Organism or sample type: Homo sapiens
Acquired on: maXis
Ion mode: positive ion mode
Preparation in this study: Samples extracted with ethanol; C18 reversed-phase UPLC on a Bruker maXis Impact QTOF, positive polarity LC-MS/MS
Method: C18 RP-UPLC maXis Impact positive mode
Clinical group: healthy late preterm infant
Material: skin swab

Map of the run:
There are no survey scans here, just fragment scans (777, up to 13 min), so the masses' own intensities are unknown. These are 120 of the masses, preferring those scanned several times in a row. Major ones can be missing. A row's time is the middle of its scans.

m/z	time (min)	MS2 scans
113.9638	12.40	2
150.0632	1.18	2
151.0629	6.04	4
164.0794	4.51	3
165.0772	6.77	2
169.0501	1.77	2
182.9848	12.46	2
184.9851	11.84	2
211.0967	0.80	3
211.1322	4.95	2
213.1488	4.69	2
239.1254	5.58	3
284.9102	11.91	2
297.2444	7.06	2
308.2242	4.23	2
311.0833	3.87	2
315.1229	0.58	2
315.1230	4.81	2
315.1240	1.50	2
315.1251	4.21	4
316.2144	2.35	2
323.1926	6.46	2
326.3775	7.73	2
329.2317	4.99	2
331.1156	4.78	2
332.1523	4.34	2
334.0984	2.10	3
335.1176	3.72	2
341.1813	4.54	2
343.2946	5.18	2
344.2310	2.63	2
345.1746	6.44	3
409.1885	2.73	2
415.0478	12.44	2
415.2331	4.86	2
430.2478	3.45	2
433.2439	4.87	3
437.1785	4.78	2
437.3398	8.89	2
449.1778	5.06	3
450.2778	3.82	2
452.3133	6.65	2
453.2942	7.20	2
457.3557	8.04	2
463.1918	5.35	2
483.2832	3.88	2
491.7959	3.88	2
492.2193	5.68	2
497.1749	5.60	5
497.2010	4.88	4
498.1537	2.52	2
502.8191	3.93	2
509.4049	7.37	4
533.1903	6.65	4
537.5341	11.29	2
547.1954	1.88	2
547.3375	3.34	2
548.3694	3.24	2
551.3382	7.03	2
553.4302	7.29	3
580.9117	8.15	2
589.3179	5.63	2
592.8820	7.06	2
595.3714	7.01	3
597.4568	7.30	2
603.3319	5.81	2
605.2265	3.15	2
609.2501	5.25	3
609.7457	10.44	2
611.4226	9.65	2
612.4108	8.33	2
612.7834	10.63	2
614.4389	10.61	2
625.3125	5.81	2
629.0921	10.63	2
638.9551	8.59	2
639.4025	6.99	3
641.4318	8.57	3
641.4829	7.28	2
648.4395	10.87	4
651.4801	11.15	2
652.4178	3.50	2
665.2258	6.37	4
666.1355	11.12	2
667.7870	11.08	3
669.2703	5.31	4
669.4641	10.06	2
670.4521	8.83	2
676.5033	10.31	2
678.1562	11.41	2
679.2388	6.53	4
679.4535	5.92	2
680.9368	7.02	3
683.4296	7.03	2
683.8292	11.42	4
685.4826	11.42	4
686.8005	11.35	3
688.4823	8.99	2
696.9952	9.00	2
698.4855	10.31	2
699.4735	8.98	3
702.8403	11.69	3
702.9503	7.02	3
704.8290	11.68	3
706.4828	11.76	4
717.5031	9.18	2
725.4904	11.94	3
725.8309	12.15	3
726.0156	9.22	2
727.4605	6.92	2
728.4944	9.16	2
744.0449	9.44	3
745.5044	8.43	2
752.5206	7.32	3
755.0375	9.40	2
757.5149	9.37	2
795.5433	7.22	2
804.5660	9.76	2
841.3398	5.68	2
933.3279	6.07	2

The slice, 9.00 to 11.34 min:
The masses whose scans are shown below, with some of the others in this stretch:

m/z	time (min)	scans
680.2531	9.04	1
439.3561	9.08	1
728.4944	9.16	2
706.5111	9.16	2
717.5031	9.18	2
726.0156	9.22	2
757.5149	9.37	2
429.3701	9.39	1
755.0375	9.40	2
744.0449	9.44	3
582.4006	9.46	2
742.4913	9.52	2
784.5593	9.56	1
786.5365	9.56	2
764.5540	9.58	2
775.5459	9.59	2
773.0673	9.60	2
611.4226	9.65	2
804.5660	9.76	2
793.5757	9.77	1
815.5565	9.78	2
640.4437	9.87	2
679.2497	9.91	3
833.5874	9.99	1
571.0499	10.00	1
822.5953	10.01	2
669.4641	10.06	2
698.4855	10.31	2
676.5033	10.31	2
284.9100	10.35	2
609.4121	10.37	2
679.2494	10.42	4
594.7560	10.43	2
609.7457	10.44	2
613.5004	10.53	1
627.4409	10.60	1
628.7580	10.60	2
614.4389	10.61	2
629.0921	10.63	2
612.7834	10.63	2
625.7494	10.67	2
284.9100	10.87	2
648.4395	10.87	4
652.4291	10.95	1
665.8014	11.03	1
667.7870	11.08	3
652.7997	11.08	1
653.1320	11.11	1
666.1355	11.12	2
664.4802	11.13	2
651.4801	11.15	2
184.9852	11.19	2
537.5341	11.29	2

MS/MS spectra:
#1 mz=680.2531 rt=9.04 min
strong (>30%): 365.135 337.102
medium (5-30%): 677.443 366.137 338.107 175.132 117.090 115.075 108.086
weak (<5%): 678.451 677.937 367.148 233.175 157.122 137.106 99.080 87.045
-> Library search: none. Ranked ion formulas (unconfirmed): C32H42NO15+, score 0.13.

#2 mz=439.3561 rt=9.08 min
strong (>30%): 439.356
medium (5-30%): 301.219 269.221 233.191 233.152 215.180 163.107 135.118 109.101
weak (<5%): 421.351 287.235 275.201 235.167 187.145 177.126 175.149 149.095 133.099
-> Best ion formula, uncertain: C30H47O2+.
Peak assignments:
  109.101 C8H13+
  135.118 C10H15+
  149.095 C10H13O+
  175.149 C13H19+
  215.180 C16H23+
  233.152 C15H21O2+
  233.191 C16H25O+
  275.201 C18H27O2+
  287.235 C20H31O+
  301.219 C20H29O2+
  421.351 C30H45O+ (H2O lost)
  439.356 precursor

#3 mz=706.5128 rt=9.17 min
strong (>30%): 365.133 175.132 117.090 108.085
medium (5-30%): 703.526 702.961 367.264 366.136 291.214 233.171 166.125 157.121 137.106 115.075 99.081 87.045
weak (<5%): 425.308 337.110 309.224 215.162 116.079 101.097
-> Best ion formula, uncertain: C41H73NO6P+. This ion alone may not settle the call.

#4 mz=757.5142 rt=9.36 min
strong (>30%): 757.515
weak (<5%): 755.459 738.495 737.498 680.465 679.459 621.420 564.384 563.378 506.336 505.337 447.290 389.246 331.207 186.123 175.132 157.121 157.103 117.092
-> Best ion formula, uncertain: C43H75NaO7P+. This ion alone may not settle the call.
Peak assignments:
  117.092 C6H13O2+
  157.121 C9H17O2+
  175.132 C9H19O3+
  505.337 C28H51NaO4P+
  757.515 precursor

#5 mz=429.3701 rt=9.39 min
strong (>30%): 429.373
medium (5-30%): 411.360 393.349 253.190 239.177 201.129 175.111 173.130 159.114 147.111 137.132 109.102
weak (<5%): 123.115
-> The ion is C29H49O2+. Likely class: Steroids and steroid derivatives. A better scan would help confirm this.
Peak assignments:
  109.102 C8H13+
  123.115 C9H15+
  137.132 C10H17+
  175.111 C12H15O+
  201.129 C14H17O+
  393.349 C29H45+ (2 H2O lost)
  411.360 C29H47O+ (H2O lost)
  429.373 precursor
Ranked candidates for C29H48O2 [M+H]+:
  6alpha-hydroxystigmast-4-en-3-one, CCC(CCC(C)C1CCC2C3CC(O)C4=CC(=O)CCC4(C)C3CCC12C)C(C)C, p=0.15
  CCC(CCC(C)C1CCC2C3C(=O)C=C4CC(O)CCC4(C)C3CCC12C)C(C)C, p=0.13
  1alpha-Hydroxyvitamin D5, C=C1C(=CC=C2CCCC3(C)C2CCC3C(C)CCC(CC)C(C)C)CC(O)CC1O, p=0.10
  CC(C)C(CCO)CCC(C)C1CCC2C3C(=O)C=C4CCCCC4(C)C3CCC12C, p=0.03
  other, p=0.59

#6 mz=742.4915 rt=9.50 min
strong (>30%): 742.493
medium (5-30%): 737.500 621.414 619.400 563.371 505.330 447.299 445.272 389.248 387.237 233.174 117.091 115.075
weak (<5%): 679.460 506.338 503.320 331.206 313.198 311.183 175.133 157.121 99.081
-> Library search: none. Ranked ion formulas (unconfirmed): C43H68NO9+, score 0.18.

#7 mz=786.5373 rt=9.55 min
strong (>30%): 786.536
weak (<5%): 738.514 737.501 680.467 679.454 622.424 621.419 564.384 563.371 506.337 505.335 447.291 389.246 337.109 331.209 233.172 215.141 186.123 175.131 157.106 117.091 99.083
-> Best ion formula, uncertain: C44H78NNaO7P+. This ion alone may not settle the call.

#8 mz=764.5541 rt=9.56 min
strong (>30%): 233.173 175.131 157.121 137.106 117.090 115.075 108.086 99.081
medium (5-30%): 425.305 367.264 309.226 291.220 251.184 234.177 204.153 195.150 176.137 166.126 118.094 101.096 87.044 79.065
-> Best ion formula, uncertain: C44H79NO7P+. A better scan would help confirm this.

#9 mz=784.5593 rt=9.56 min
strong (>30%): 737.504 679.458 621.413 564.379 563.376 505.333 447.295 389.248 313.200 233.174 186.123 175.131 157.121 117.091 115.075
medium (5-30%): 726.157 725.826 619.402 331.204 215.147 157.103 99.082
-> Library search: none. No formula scored well.

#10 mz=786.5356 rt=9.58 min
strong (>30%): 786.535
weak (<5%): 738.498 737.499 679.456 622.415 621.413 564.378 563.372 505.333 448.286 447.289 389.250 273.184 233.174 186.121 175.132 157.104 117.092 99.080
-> Tentatively the lipid PC O-36:6 (C44H78NO7P, [M+Na]+). This ion alone may not settle the call.
Peak assignments:
  99.080 C6H11O+
  117.092 C6H13O2+
  175.132 C9H19O3+
  233.174 C12H25O4+
  786.535 precursor

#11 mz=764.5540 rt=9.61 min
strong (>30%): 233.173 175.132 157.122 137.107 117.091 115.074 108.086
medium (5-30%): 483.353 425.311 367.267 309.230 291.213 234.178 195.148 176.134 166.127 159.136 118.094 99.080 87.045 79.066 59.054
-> Comes out with scan 10, and together they fit one molecule, C44H78NO7P, as [M+Na]+ there and [M+H]+ here. Tentatively the lipid PC O-36:6 (C44H78NO7P, [M+H]+). A better scan would help confirm this.
Peak assignments:
  87.045 C4H7O2+
  99.080 C6H11O+
  115.074 C6H11O2+
  117.091 C6H13O2+
  157.122 C9H17O2+
  175.132 C9H19O3+
  233.173 C12H25O4+
  291.213 C22H27+
  483.353 C31H47O4+

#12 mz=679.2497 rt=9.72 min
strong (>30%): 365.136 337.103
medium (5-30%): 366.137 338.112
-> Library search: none. Ranked ion formulas (unconfirmed): C29H43O18+, score 0.09.

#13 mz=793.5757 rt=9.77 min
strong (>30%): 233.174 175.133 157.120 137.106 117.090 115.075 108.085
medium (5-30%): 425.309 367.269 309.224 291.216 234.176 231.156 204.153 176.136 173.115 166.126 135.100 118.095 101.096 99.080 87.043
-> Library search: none. No formula scored well. Small ions: 135.100 C6H15O3+, 87.043 C4H7O2+.

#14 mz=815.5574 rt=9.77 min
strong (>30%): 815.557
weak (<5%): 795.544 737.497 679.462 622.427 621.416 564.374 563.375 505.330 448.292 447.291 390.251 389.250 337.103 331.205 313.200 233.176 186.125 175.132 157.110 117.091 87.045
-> Best ion formula, uncertain: C46H81NaO8P+. This ion alone may not settle the call.
Peak assignments:
  87.045 C4H7O2+
  117.091 C6H13O2+
  175.132 C9H19O3+
  233.176 C12H25O4+
  815.557 precursor

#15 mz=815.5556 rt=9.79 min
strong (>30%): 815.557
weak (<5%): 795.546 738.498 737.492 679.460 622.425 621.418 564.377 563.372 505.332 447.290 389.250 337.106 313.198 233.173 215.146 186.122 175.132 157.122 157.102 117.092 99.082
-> Best ion formula, uncertain: C46H81NaO8P+. This ion alone may not settle the call.
Peak assignments:
  99.082 C6H11O+
  117.092 C6H13O2+
  157.102 C12H13+
  157.122 C9H17O2+
  175.132 C9H19O3+
  215.146 C15H19O+
  233.173 C12H25O4+
  815.557 precursor

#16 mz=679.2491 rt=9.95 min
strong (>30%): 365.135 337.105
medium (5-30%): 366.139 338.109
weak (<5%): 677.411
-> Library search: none. Ranked ion formulas (unconfirmed): C29H43O18+, score 0.08.

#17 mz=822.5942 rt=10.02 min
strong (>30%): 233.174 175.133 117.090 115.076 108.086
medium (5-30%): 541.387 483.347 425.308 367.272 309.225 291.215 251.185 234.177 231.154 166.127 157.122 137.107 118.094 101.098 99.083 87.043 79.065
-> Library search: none. No formula scored well. Small ions: 87.043 C4H7O2+.

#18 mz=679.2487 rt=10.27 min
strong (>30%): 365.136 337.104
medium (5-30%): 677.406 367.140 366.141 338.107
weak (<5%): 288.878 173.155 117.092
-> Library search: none. Ranked ion formulas (unconfirmed): C29H43O18+, score 0.27.

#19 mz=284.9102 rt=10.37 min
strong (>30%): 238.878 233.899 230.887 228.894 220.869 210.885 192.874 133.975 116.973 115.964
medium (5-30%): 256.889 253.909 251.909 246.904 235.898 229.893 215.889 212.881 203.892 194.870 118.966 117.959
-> Likely inorganic or metal-containing ion.

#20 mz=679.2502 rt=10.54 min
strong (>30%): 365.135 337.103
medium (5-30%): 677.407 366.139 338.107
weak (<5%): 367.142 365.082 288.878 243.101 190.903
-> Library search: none. Ranked ion formulas (unconfirmed): C29H43O18+, score 0.14; C40H39O10+, score 0.10.

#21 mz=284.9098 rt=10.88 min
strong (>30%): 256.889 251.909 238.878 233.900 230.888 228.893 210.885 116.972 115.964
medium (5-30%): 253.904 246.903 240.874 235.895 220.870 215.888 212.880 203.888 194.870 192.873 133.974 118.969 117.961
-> Likely inorganic or metal-containing ion.

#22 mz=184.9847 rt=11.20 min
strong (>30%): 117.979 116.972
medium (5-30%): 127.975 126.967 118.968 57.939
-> Likely inorganic or metal-containing ion.

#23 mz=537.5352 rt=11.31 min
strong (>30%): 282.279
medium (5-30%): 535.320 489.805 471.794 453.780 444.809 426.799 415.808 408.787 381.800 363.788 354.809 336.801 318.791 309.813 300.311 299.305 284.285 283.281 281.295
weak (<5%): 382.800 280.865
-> Tentatively N-[2-(hexadecanoylamino)ethyl]hexadecanamide, CCCCCCCCCCCCCCCC(=O)NCCNC(=O)CCCCCCCCCCCCCCC or a related isomer (C34H68N2O2, [M+H]+). Much of the strong signal is not assigned to this ion.

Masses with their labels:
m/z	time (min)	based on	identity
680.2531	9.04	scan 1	not assigned
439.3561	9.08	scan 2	tentatively C30H47O2+
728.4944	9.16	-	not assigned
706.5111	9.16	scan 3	tentatively C41H73NO6P+
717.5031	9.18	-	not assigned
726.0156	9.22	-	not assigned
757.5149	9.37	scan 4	tentatively C43H75NaO7P+
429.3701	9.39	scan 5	probably C29H49O2+
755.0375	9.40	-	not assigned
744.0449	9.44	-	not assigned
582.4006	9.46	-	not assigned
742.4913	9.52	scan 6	not assigned
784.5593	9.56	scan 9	not assigned
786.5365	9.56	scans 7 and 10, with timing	probably [M+Na]+ of the molecule that gives 764.5540 (tentatively PC O-36:6)
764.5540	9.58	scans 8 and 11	tentatively PC O-36:6, C44H78NO7P [M+H]+
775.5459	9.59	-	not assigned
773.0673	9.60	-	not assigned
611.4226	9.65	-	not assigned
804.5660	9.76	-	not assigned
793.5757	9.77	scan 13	not assigned
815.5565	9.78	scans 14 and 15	tentatively C46H81NaO8P+
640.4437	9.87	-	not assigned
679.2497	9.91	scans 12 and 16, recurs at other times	not assigned (perhaps background, or a peak's tail)
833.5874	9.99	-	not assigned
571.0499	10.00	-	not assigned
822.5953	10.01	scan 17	not assigned
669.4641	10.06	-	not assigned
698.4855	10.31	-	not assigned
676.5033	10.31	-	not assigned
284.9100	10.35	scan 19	probably an inorganic or metal-containing ion
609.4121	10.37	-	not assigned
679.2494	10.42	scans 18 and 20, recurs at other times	not assigned (perhaps background, or a peak's tail)
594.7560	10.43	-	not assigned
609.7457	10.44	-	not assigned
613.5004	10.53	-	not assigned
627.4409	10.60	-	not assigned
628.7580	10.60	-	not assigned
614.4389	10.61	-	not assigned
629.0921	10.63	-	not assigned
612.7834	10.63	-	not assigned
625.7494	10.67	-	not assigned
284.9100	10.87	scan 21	probably an inorganic or metal-containing ion
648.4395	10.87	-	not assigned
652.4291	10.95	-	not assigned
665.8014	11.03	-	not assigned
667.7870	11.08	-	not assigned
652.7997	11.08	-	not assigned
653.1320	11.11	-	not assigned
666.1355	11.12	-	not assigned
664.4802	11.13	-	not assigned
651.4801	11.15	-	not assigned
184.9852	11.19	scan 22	probably an inorganic or metal-containing ion
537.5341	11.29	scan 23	tentatively N-[2-(hexadecanoylamino)ethyl]hexadecanamide or an isomer, C34H68N2O2 [M+H]+ (the spectrum may be mixed), usually a lab contaminant

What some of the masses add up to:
- At 9.58 min, 2 masses probably come from one molecule, tentatively PC O-36:6 (C44H78NO7P): 764.5540 [M+H]+ and 786.5365 [M+Na]+.